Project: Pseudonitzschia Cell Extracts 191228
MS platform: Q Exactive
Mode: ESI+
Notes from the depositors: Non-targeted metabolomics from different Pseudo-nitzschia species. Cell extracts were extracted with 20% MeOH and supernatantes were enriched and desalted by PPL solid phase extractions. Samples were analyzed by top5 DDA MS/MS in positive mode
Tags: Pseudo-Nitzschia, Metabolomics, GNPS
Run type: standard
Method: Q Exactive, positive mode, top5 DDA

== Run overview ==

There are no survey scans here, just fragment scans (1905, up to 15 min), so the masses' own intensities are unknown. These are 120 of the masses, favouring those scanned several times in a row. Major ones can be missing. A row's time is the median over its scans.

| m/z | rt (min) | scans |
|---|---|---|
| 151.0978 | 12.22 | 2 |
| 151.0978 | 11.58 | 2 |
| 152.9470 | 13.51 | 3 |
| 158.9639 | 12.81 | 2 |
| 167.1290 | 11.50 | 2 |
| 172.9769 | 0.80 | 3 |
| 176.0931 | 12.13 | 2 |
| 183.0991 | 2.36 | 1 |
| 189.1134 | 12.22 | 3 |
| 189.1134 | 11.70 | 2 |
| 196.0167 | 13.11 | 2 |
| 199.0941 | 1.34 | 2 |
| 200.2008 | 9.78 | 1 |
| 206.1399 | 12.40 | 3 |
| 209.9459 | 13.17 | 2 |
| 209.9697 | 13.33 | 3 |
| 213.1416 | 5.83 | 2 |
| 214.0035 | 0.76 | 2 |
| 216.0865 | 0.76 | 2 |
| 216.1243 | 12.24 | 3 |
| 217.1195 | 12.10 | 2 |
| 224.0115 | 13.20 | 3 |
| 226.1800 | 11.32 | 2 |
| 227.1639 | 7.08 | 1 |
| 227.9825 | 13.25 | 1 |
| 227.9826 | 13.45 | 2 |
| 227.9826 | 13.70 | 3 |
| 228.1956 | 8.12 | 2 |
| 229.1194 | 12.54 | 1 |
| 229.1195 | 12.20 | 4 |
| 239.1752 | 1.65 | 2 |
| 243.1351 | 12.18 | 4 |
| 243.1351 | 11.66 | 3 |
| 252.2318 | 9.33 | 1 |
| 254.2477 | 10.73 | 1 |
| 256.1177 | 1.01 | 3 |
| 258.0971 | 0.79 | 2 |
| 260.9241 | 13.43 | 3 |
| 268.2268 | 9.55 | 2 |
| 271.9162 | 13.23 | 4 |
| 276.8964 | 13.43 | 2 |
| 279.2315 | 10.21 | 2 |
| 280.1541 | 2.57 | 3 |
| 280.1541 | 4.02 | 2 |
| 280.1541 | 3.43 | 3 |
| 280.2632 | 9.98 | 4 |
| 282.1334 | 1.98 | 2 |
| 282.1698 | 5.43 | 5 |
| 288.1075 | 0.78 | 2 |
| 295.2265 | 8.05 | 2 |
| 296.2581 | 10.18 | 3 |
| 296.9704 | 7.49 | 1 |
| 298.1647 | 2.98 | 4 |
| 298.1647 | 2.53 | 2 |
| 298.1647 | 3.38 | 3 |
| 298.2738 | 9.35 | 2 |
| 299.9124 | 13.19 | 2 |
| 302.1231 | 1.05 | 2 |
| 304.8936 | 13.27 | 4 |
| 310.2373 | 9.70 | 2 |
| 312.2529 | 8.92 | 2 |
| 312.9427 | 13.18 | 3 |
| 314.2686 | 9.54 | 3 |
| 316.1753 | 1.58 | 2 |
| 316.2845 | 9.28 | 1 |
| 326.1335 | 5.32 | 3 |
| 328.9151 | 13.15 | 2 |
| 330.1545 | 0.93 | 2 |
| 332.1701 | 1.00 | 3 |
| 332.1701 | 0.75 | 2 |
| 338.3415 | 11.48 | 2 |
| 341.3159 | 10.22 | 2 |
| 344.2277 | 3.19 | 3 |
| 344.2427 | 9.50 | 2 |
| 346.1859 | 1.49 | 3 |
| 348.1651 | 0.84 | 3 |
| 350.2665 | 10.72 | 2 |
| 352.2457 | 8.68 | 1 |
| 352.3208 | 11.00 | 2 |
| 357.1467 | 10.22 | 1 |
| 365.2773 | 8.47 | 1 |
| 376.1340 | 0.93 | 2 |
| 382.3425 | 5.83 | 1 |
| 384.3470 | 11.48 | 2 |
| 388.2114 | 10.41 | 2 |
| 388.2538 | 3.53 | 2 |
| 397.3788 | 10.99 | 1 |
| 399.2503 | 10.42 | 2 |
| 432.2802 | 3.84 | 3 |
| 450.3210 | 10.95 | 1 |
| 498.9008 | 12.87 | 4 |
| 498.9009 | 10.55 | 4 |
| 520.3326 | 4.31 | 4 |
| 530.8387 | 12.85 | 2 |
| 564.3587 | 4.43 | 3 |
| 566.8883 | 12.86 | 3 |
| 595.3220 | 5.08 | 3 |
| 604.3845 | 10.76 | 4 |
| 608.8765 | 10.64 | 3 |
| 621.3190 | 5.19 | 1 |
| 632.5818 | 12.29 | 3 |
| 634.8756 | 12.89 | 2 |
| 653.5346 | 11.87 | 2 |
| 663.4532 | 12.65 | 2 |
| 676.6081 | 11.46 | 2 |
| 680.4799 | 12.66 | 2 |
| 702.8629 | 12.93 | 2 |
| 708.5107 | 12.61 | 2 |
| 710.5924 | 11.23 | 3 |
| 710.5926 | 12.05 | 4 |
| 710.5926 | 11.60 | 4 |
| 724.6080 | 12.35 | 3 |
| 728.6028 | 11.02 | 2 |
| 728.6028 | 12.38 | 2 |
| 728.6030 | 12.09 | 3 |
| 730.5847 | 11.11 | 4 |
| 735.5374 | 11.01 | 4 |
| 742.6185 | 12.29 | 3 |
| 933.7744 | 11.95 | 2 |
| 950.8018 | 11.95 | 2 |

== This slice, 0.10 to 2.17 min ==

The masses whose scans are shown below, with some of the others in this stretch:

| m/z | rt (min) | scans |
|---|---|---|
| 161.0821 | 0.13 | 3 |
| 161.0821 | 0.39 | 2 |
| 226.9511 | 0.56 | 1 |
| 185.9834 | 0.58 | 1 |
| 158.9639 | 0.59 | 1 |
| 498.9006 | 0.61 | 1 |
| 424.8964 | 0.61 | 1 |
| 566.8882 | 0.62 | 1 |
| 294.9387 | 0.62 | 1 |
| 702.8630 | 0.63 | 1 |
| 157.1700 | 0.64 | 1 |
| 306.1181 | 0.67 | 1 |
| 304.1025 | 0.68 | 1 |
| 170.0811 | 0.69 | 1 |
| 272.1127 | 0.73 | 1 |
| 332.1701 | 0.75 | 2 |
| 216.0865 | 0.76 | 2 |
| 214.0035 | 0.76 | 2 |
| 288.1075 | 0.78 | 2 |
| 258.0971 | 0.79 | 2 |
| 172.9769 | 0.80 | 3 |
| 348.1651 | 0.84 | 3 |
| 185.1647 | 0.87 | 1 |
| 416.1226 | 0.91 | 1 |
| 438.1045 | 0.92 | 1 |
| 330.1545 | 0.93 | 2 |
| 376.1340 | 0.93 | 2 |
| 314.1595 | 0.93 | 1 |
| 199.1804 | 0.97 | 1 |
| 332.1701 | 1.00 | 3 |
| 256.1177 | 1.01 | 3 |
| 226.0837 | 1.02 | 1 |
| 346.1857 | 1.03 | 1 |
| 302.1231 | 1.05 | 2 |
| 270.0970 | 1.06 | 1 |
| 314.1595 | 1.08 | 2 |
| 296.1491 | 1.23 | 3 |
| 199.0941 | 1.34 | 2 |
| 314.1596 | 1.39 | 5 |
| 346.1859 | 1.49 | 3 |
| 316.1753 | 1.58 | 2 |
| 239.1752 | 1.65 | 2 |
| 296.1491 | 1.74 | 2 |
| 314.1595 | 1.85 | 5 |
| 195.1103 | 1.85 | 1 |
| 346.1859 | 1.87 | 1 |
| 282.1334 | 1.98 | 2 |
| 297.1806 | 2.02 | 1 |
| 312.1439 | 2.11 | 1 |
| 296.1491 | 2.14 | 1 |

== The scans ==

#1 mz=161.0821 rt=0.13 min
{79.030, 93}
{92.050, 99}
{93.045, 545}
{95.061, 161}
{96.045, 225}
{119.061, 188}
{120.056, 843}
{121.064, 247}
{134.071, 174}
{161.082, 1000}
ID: Composition C8H9N4+; not identified further.
Assigned peaks: 79.030 = C4H3N2+ (C4H6N2 lost); 92.050 = C6H6N+ (C2H3N3 lost); 93.045 = C5H5N2+ (C3H4N2 lost); 95.061 = C5H7N2+ (C3H2N2 lost); 119.061 = C7H7N2+ (CH2N2 lost); 120.056 = C6H6N3+ (C2H3N lost); 121.064 = C6H7N3+•; 134.071 = C7H8N3+ (HCN lost); 161.082 = C8H9N4+ (precursor)

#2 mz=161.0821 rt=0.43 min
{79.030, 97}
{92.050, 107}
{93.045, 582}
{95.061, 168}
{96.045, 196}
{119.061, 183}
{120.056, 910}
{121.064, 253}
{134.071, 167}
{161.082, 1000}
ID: Composition C8H9N4+; not identified further.
Assigned peaks: 79.030 = C4H3N2+ (C4H6N2 lost); 92.050 = C6H6N+ (C2H3N3 lost); 93.045 = C5H5N2+ (C3H4N2 lost); 95.061 = C5H7N2+ (C3H2N2 lost); 119.061 = C7H7N2+ (CH2N2 lost); 120.056 = C6H6N3+ (C2H3N lost); 121.064 = C6H7N3+•; 134.071 = C7H8N3+ (HCN lost); 161.082 = C8H9N4+ (precursor)

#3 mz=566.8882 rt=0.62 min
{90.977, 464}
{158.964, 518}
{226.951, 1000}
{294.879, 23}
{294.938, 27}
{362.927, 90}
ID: Reads as salt cluster ion.

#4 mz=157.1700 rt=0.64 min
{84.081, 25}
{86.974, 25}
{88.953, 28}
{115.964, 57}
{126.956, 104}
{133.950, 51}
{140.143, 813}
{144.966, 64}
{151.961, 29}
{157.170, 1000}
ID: Best ion formula, uncertain: C9H21N2+. This spectrum alone may not be enough to confirm it.
Possible structures for C9H20N2 [M+H]+ (probability): 4-Amino-2,2,6,6-tetramethylpyridine, CC1(C)CC(N)CC(C)(C)N1, p=12%; other, p=88%
Assigned peaks: 140.143 = C9H18N+ (NH3 lost); 157.170 = C9H21N2+ (precursor)

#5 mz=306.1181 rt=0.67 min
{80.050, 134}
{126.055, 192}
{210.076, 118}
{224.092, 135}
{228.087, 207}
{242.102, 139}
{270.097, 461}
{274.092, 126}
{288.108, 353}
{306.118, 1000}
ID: Likely formula C12H19NO8 ([M+H]+, ion C12H20NO8+).
Assigned peaks: 80.050 = C5H6N+; 126.055 = C6H8NO2+ (C6H12O6 lost); 210.076 = C10H12NO4+; 224.092 = C11H14NO4+; 228.087 = C10H14NO5+ (C2H6O3 lost); 242.102 = C11H16NO5+ (CH2O2 + H2O lost); 270.097 = C12H16NO6+ (2 H2O lost); 274.092 = C11H16NO7+ (CH4O lost); 306.118 = C12H20NO8+ (precursor)

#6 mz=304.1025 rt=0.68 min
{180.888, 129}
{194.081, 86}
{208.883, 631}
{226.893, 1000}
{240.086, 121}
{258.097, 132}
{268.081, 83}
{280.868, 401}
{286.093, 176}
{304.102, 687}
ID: Best ion formula, uncertain: C12H18NO8+. Much of the strong signal is not assigned to this ion.

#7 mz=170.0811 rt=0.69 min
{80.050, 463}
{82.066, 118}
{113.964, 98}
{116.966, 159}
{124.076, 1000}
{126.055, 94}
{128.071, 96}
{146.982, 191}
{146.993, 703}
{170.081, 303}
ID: Likely formula C8H11NO3 ([M+H]+, ion C8H12NO3+).
Assigned peaks: 80.050 = C5H6N+ (C3H6O3 lost); 82.066 = C5H8N+ (C3H4O3 lost); 124.076 = C7H10NO+ (CH2O2 lost); 126.055 = C6H8NO2+ (C2H4O lost); 128.071 = C6H10NO2+ (C2H2O lost); 170.081 = C8H12NO3+ (precursor)

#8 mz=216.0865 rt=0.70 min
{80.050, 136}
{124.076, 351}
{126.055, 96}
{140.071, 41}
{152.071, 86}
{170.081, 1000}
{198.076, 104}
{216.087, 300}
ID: Likely formula C9H13NO5 ([M+H]+, ion C9H14NO5+).
Assigned peaks: 80.050 = C5H6N+ (C4H8O5 lost); 124.076 = C7H10NO+ (C2H4O4 lost); 126.055 = C6H8NO2+ (C3H6O3 lost); 140.071 = C7H10NO2+ (C2H4O3 lost); 152.071 = C8H10NO2+ (CH2O2 + H2O lost); 170.081 = C8H12NO3+ (CH2O2 lost); 198.076 = C9H12NO4+ (H2O lost); 216.087 = C9H14NO5+ (precursor)

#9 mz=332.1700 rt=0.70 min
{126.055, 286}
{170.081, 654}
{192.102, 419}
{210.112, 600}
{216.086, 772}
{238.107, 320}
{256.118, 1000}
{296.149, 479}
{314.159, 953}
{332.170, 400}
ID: Likely formula C15H25NO7 ([M+H]+, ion C15H26NO7+).
Assigned peaks: 126.055 = C6H8NO2+; 170.081 = C8H12NO3+ (C7H14O4 lost); 210.112 = C11H16NO3+ (C4H10O4 lost); 216.086 = C9H14NO5+ (C6H12O2 lost); 238.107 = C12H16NO4+; 332.170 = C15H26NO7+ (precursor)

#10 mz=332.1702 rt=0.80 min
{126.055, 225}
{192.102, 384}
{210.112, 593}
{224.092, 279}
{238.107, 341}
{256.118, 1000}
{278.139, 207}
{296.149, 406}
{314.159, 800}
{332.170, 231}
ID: Likely formula C15H25NO7 ([M+H]+, ion C15H26NO7+).
Assigned peaks: 126.055 = C6H8NO2+; 210.112 = C11H16NO3+ (C4H10O4 lost); 256.118 = C12H18NO5+ (C3H8O2 lost); 278.139 = C15H20NO4+ (3 H2O lost); 332.170 = C15H26NO7+ (precursor)

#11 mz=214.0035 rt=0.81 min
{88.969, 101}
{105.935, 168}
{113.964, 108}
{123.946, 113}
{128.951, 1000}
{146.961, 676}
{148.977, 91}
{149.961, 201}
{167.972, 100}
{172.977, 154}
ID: Reads as inorganic or metal-containing ion.

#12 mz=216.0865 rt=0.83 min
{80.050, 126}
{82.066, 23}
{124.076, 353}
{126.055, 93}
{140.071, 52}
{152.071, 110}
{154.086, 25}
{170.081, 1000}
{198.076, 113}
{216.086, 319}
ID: Composition C9H14NO5+; not identified further.
Assigned peaks: 80.050 = C5H6N+ (C4H8O5 lost); 124.076 = C7H10NO+ (C2H4O4 lost); 126.055 = C6H8NO2+ (C3H6O3 lost); 140.071 = C7H10NO2+ (C2H4O3 lost); 152.071 = C8H10NO2+ (CH2O2 + H2O lost); 170.081 = C8H12NO3+ (CH2O2 lost); 198.076 = C9H12NO4+ (H2O lost); 216.086 = C9H14NO5+ (precursor)

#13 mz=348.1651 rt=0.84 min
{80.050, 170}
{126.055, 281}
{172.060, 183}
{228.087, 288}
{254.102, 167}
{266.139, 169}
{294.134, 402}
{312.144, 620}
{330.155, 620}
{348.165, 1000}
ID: Likely formula C15H25NO8 ([M+H]+, ion C15H26NO8+).
Assigned peaks: 80.050 = C5H6N+; 126.055 = C6H8NO2+; 172.060 = C7H10NO4+ (C8H16O4 lost); 228.087 = C10H14NO5+ (C5H12O3 lost); 254.102 = C12H16NO5+; 266.139 = C14H20NO4+; 294.134 = C15H20NO5+ (3 H2O lost); 348.165 = C15H26NO8+ (precursor)

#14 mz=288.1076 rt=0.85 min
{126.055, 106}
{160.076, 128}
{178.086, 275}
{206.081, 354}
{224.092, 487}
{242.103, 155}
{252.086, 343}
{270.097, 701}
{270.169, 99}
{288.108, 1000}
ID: Likely formula C12H17NO7 ([M+H]+, ion C12H18NO7+). Class: Carboxylic acids and derivatives.
Assigned peaks: 126.055 = C6H8NO2+ (C6H10O5 lost); 160.076 = C10H10NO+; 178.086 = C10H12NO2+ (C2H6O5 lost); 206.081 = C11H12NO3+; 224.092 = C11H14NO4+ (CH2O2 + H2O lost); 242.103 = C11H16NO5+ (CH2O2 lost); 252.086 = C12H14NO5+ (2 H2O lost); 270.097 = C12H16NO6+ (H2O lost); 288.108 = C12H18NO7+ (precursor)

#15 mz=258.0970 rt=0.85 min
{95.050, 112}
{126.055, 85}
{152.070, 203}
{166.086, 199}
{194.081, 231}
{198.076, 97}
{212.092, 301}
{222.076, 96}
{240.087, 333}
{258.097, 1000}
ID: Likely formula C11H15NO6 ([M+H]+, ion C11H16NO6+).
Assigned peaks: 95.050 = C6H7O+ (C5H9NO5 lost); 126.055 = C6H8NO2+ (C5H8O4 lost); 152.070 = C8H10NO2+ (C3H6O4 lost); 166.086 = C9H12NO2+ (C2H4O4 lost); 194.081 = C10H12NO3+ (CH2O2 + H2O lost); 198.076 = C9H12NO4+ (C2H4O2 lost); 212.092 = C10H14NO4+ (CH2O2 lost); 222.076 = C11H12NO4+ (2 H2O lost); 240.087 = C11H14NO5+ (H2O lost); 258.097 = C11H16NO6+ (precursor)

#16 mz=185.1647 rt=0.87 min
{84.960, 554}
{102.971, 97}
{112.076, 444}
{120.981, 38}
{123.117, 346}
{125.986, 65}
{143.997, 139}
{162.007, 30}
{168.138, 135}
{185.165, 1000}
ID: Composition C10H21N2O+; not identified further.
Assigned peaks: 112.076 = C6H10NO+ (C4H11N lost); 123.117 = C9H15+ (CH6N2O lost); 168.138 = C10H18NO+ (NH3 lost); 185.165 = C10H21N2O+ (precursor)

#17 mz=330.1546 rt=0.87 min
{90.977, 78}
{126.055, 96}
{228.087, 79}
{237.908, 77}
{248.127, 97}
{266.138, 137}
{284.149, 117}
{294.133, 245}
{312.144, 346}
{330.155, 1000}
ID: Composition C15H24NO7+; not identified further.

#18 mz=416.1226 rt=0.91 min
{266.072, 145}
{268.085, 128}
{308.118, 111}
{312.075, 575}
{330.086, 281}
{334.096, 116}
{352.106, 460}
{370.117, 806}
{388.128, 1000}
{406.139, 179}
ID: Precursor loses CO to 388.128.

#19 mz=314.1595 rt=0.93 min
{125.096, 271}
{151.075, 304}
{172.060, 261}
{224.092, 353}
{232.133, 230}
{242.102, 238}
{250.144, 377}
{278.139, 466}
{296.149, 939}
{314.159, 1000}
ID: Likely formula C15H23NO6 ([M+H]+, ion C15H24NO6+).
Assigned peaks: 125.096 = C8H13O+ (C7H11NO5 lost); 151.075 = C9H11O2+ (C6H13NO4 lost); 172.060 = C7H10NO4+ (C8H14O2 lost); 224.092 = C11H14NO4+ (C4H10O2 lost); 232.133 = C14H18NO2+; 242.102 = C11H16NO5+ (C4H8O lost); 250.144 = C14H20NO3+ (CH2O2 + H2O lost); 278.139 = C15H20NO4+ (2 H2O lost); 296.149 = C15H22NO5+ (H2O lost); 314.159 = C15H24NO6+ (precursor)

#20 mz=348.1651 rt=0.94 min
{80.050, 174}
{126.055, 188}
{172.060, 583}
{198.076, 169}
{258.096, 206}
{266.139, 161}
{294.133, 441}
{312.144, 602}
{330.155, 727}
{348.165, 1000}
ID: Likely formula C15H25NO8 ([M+H]+, ion C15H26NO8+).
Assigned peaks: 80.050 = C5H6N+; 126.055 = C6H8NO2+; 172.060 = C7H10NO4+ (C8H16O4 lost); 198.076 = C9H12NO4+ (C6H14O4 lost); 266.139 = C14H20NO4+; 294.133 = C15H20NO5+ (3 H2O lost); 330.155 = C15H24NO7+ (H2O lost); 348.165 = C15H26NO8+ (precursor)

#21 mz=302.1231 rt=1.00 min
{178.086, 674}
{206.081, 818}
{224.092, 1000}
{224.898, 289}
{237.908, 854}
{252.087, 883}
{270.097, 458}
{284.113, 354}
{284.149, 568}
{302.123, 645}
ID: Likely formula C13H19NO7 ([M+H]+, ion C13H20NO7+).
Assigned peaks: 178.086 = C10H12NO2+ (C3H8O5 lost); 206.081 = C11H12NO3+; 224.092 = C11H14NO4+ (C2H6O3 lost); 252.087 = C12H14NO5+; 284.113 = C13H18NO6+ (H2O lost); 302.123 = C13H20NO7+ (precursor)

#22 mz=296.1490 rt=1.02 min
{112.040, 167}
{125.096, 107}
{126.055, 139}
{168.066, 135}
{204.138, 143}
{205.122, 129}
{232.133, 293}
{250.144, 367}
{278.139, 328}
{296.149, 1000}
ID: Composition C15H22NO5+; not identified further.
Assigned peaks: 112.040 = C5H6NO2+ (C10H16O3 lost); 125.096 = C8H13O+ (C7H9NO4 lost); 126.055 = C6H8NO2+ (C9H14O3 lost); 168.066 = C8H10NO3+ (C7H12O2 lost); 204.138 = C13H18NO+ (C2H4O4 lost); 205.122 = C13H17O2+ (C2H5NO3 lost); 232.133 = C14H18NO2+ (CH2O2 + H2O lost); 250.144 = C14H20NO3+ (CH2O2 lost); 278.139 = C15H20NO4+ (H2O lost); 296.149 = C15H22NO5+ (precursor)

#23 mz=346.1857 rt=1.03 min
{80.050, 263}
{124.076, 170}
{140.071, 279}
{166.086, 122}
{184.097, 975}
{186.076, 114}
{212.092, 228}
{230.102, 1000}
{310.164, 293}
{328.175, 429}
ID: Likely formula C16H27NO7 ([M+H]+, ion C16H28NO7+).
Assigned peaks: 80.050 = C5H6N+; 124.076 = C7H10NO+; 140.071 = C7H10NO2+; 166.086 = C9H12NO2+ (C7H16O5 lost); 184.097 = C9H14NO3+ (C7H14O4 lost); 186.076 = C8H12NO4+ (C8H16O3 lost); 212.092 = C10H14NO4+ (C6H14O3 lost); 230.102 = C10H16NO5+ (C6H12O2 lost)

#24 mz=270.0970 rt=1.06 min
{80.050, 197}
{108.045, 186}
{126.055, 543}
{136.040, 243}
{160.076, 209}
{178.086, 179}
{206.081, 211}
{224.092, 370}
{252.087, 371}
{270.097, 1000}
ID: Composition C12H16NO6+; not identified further. Class: Carboxylic acids and derivatives.
Assigned peaks: 80.050 = C5H6N+ (C7H10O6 lost); 108.045 = C6H6NO+ (C6H10O5 lost); 126.055 = C6H8NO2+ (C6H8O4 lost); 136.040 = C7H6NO2+ (C5H10O4 lost); 160.076 = C10H10NO+ (C2H6O5 lost); 178.086 = C10H12NO2+ (C2H4O4 lost); 206.081 = C11H12NO3+ (CH2O2 + H2O lost); 224.092 = C11H14NO4+ (CH2O2 lost); 252.087 = C12H14NO5+ (H2O lost); 270.097 = C12H16NO6+ (precursor)

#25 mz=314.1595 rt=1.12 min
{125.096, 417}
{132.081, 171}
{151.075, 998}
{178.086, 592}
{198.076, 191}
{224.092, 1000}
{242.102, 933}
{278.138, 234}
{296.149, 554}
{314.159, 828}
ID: Likely formula C15H23NO6 ([M+H]+, ion C15H24NO6+).
Assigned peaks: 125.096 = C8H13O+ (C7H11NO5 lost); 132.081 = C9H10N+ (C6H14O6 lost); 151.075 = C9H11O2+ (C6H13NO4 lost); 178.086 = C10H12NO2+ (C5H12O4 lost); 198.076 = C9H12NO4+ (C6H12O2 lost); 224.092 = C11H14NO4+ (C4H10O2 lost); 242.102 = C11H16NO5+ (C4H8O lost); 278.138 = C15H20NO4+ (2 H2O lost); 314.159 = C15H24NO6+ (precursor)

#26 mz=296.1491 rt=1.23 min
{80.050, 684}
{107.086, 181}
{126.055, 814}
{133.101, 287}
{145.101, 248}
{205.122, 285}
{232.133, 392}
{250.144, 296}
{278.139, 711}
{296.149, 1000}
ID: Composition C15H22NO5+; not identified further.
Assigned peaks: 80.050 = C5H6N+; 107.086 = C8H11+ (C7H11NO5 lost); 126.055 = C6H8NO2+ (C9H14O3 lost); 133.101 = C10H13+ (C5H9NO5 lost); 145.101 = C11H13+ (C4H9NO5 lost); 205.122 = C13H17O2+ (C2H5NO3 lost); 232.133 = C14H18NO2+ (CH2O2 + H2O lost); 250.144 = C14H20NO3+ (CH2O2 lost); 278.139 = C15H20NO4+ (H2O lost); 296.149 = C15H22NO5+ (precursor)

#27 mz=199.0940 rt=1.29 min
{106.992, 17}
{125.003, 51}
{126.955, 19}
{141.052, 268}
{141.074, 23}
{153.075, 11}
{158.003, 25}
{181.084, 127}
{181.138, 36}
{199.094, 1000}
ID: Likely formula C8H16O4 ([M+Na]+, ion C8H16NaO4+).
Assigned peaks: 141.052 = C5H10NaO3+ (C3H6O lost); 181.084 = C8H14NaO3+ (H2O lost); 199.094 = C8H16NaO4+ (precursor)

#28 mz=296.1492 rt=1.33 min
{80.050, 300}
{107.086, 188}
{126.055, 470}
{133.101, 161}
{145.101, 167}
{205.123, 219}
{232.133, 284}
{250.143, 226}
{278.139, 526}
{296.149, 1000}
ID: Composition C15H22NO5+; not identified further.
Assigned peaks: 80.050 = C5H6N+; 107.086 = C8H11+ (C7H11NO5 lost); 126.055 = C6H8NO2+ (C9H14O3 lost); 133.101 = C10H13+ (C5H9NO5 lost); 145.101 = C11H13+ (C4H9NO5 lost); 205.123 = C13H17O2+ (C2H5NO3 lost); 232.133 = C14H18NO2+ (CH2O2 + H2O lost); 278.139 = C15H20NO4+ (H2O lost); 296.149 = C15H22NO5+ (precursor)

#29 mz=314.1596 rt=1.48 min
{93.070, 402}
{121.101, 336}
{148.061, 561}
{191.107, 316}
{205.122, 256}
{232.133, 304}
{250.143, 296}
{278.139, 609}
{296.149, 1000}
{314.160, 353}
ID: Likely formula C15H23NO6 ([M+H]+, ion C15H24NO6+).
Assigned peaks: 93.070 = C7H9+; 121.101 = C9H13+ (C6H11NO6 lost); 148.061 = C5H10NO4+ (C10H14O2 lost); 191.107 = C12H15O2+ (C3H9NO4 lost); 205.122 = C13H17O2+ (C2H7NO4 lost); 278.139 = C15H20NO4+ (2 H2O lost); 296.149 = C15H22NO5+ (H2O lost); 314.160 = C15H24NO6+ (precursor)

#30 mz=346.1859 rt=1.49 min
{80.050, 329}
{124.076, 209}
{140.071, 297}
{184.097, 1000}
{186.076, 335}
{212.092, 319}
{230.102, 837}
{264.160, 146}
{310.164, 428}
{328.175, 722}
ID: Likely formula C16H27NO7 ([M+H]+, ion C16H28NO7+).
Assigned peaks: 80.050 = C5H6N+; 124.076 = C7H10NO+; 140.071 = C7H10NO2+; 184.097 = C9H14NO3+ (C7H14O4 lost); 186.076 = C8H12NO4+ (C8H16O3 lost); 212.092 = C10H14NO4+ (C6H14O3 lost); 230.102 = C10H16NO5+ (C6H12O2 lost); 264.160 = C15H22NO3+; 328.175 = C16H26NO6+ (H2O lost)

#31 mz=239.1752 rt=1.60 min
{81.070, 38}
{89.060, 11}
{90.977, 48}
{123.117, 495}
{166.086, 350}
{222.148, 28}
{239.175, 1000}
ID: [M+H]+ of C13H22N2O2; best candidate, uncertain: 1-(2,2,6,6-tetramethylpiperidin-4-yl)pyrrolidine-2,5-dione, CC1(C)CC(N2C(=O)CCC2=O)CC(C)(C)N1.
Possible structures for C13H22N2O2 [M+H]+ (probability): 1-(2,2,6,6-tetramethylpiperidin-4-yl)pyrrolidine-2,5-dione, CC1(C)CC(N2C(=O)CCC2=O)CC(C)(C)N1, p=53%; other, p=47%
Assigned peaks: 81.070 = C6H9+ (C7H14N2O2 lost); 123.117 = C9H15+ (C4H8N2O2 lost); 166.086 = C9H12NO2+ (C4H11N lost); 239.175 = C13H23N2O2+ (precursor)

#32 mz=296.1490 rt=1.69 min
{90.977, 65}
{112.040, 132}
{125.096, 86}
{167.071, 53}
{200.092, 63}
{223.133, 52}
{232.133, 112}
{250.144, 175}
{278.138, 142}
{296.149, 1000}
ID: Composition C15H22NO5+; not identified further.
Assigned peaks: 112.040 = C5H6NO2+ (C10H16O3 lost); 125.096 = C8H13O+ (C7H9NO4 lost); 167.071 = C9H11O3+ (C6H11NO2 lost); 200.092 = C9H14NO4+ (C6H8O lost); 223.133 = C13H19O3+ (C2H3NO2 lost); 232.133 = C14H18NO2+ (CH2O2 + H2O lost); 250.144 = C14H20NO3+ (CH2O2 lost); 296.149 = C15H22NO5+ (precursor)

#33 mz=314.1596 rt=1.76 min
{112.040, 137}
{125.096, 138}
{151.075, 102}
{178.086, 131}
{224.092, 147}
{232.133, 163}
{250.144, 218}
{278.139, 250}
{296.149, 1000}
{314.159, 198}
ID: Likely formula C15H23NO6 ([M+H]+, ion C15H24NO6+).
Possible structures for C15H23NO6 [M+H]+ (probability): CC(=CCCC(C)C(=O)O)C1CNC(C(=O)O)C1CC(=O)O, p=12%; other, p=88%
Assigned peaks: 112.040 = C5H6NO2+; 125.096 = C8H13O+ (C7H11NO5 lost); 151.075 = C9H11O2+ (C6H13NO4 lost); 178.086 = C10H12NO2+ (C5H12O4 lost); 224.092 = C11H14NO4+ (C4H10O2 lost); 232.133 = C14H18NO2+; 250.144 = C14H20NO3+ (CH2O2 + H2O lost); 278.139 = C15H20NO4+ (2 H2O lost); 314.159 = C15H24NO6+ (precursor)

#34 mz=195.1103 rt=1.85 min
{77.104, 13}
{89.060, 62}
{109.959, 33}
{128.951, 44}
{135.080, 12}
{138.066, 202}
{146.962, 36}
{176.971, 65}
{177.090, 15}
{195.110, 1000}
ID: Composition C8H16N2NaO2+; not identified further. This ion alone may not settle the call.

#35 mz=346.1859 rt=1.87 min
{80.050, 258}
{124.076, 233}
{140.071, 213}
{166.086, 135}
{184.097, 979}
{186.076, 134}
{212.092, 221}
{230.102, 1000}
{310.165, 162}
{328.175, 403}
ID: Likely formula C16H27NO7 ([M+H]+, ion C16H28NO7+).
Assigned peaks: 80.050 = C5H6N+; 124.076 = C7H10NO+; 140.071 = C7H10NO2+; 166.086 = C9H12NO2+ (C7H16O5 lost); 184.097 = C9H14NO3+ (C7H14O4 lost); 186.076 = C8H12NO4+ (C8H16O3 lost); 212.092 = C10H14NO4+ (C6H14O3 lost); 230.102 = C10H16NO5+ (C6H12O2 lost); 328.175 = C16H26NO6+ (H2O lost)

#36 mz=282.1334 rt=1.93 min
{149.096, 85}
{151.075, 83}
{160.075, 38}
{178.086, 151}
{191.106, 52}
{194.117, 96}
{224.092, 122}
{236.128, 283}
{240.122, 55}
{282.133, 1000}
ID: Likely formula C14H19NO5 ([M+H]+, ion C14H20NO5+).
Possible structures for C14H19NO5 [M+H]+ (probability): CC(=O)C=CC=C(C)C1CNC(C(=O)O)C1CC(=O)O (in silico), p=22%; other, p=78%
Assigned peaks: 149.096 = C10H13O+ (C4H7NO4 lost); 151.075 = C9H11O2+ (C5H9NO3 lost); 160.075 = C10H10NO+ (C4H10O4 lost); 178.086 = C10H12NO2+ (C4H8O3 lost); 194.117 = C11H16NO2+ (C3H4O3 lost); 224.092 = C11H14NO4+ (C3H6O lost); 236.128 = C13H18NO3+ (CH2O2 lost); 282.133 = C14H20NO5+ (precursor)

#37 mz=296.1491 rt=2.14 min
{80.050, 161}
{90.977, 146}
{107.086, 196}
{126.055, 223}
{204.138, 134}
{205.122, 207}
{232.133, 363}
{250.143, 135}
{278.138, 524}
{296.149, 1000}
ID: Composition C15H22NO5+; not identified further.

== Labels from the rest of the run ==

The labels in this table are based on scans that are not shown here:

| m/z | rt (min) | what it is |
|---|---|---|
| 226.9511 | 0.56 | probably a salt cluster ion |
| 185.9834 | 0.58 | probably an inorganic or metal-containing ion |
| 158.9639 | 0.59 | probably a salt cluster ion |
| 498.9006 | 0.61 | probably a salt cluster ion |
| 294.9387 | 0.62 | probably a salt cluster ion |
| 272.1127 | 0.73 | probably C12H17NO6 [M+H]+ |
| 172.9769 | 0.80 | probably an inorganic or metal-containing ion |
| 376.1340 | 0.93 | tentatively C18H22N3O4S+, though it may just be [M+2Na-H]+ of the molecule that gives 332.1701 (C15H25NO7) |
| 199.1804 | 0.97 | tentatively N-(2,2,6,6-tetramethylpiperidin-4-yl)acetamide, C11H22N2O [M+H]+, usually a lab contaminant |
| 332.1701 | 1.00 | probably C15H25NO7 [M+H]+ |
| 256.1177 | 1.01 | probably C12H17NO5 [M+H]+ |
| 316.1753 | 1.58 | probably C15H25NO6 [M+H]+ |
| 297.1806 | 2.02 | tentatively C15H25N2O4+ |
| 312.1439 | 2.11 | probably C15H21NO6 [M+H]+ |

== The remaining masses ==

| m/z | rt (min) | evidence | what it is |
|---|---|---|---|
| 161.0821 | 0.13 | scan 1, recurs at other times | C8H9N4+ (perhaps background, or a peak's tail) |
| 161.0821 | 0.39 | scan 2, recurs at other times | C8H9N4+ (perhaps background, or a peak's tail) |
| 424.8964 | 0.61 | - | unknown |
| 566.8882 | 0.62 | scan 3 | probably a salt cluster ion |
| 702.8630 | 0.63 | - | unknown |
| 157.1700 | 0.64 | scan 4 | tentatively C9H21N2+ |
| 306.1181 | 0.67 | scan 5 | probably C12H19NO8 [M+H]+ |
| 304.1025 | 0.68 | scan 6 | tentatively C12H18NO8+ (the spectrum may be mixed) |
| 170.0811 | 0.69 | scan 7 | probably C8H11NO3 [M+H]+ |
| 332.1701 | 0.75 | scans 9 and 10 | probably C15H25NO7 [M+H]+ |
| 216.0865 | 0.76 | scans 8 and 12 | probably C9H13NO5 [M+H]+ |
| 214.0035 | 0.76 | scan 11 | probably an inorganic or metal-containing ion |
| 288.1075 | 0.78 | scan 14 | probably C12H17NO7 [M+H]+ |
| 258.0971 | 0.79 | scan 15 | probably C11H15NO6 [M+H]+ |
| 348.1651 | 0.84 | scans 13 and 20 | probably C15H25NO8 [M+H]+ |
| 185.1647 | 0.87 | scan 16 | C10H21N2O+ |
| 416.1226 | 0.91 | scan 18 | unknown |
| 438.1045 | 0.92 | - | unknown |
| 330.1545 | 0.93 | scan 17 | probably C15H24NO7+ |
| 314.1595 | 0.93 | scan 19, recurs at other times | probably C15H23NO6 [M+H]+ (perhaps background, or a peak's tail) |
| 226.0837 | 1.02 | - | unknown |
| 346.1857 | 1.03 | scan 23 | probably C16H27NO7 [M+H]+ |
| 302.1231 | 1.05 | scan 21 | probably C13H19NO7 [M+H]+ |
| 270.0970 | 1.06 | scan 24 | C12H16NO6+ |
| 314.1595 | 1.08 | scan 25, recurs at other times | probably C15H23NO6 [M+H]+ (perhaps background, or a peak's tail) |
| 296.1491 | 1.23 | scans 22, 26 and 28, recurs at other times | C15H22NO5+ (perhaps background, or a peak's tail) |
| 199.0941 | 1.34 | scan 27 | probably C8H16O4 [M+Na]+ |
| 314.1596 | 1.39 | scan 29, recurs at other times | probably C15H23NO6 [M+H]+ (perhaps background, or a peak's tail) |
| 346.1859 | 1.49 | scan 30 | probably C16H27NO7 [M+H]+ |
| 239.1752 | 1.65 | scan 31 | tentatively 1-(2,2,6,6-tetramethylpiperidin-4-yl)pyrrolidine-2,5-dione, C13H22N2O2 [M+H]+, usually a lab contaminant |
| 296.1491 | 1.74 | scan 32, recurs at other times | C15H22NO5+ (perhaps background, or a peak's tail) |
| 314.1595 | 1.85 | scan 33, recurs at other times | probably C15H23NO6 [M+H]+ (perhaps background, or a peak's tail) |
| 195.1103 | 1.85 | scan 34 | probably C8H16N2NaO2+ |
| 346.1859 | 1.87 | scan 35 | probably C16H27NO7 [M+H]+ |
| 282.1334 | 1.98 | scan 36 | probably C14H19NO5 [M+H]+ |
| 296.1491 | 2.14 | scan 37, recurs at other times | probably C15H22NO5+ (perhaps background, or a peak's tail) |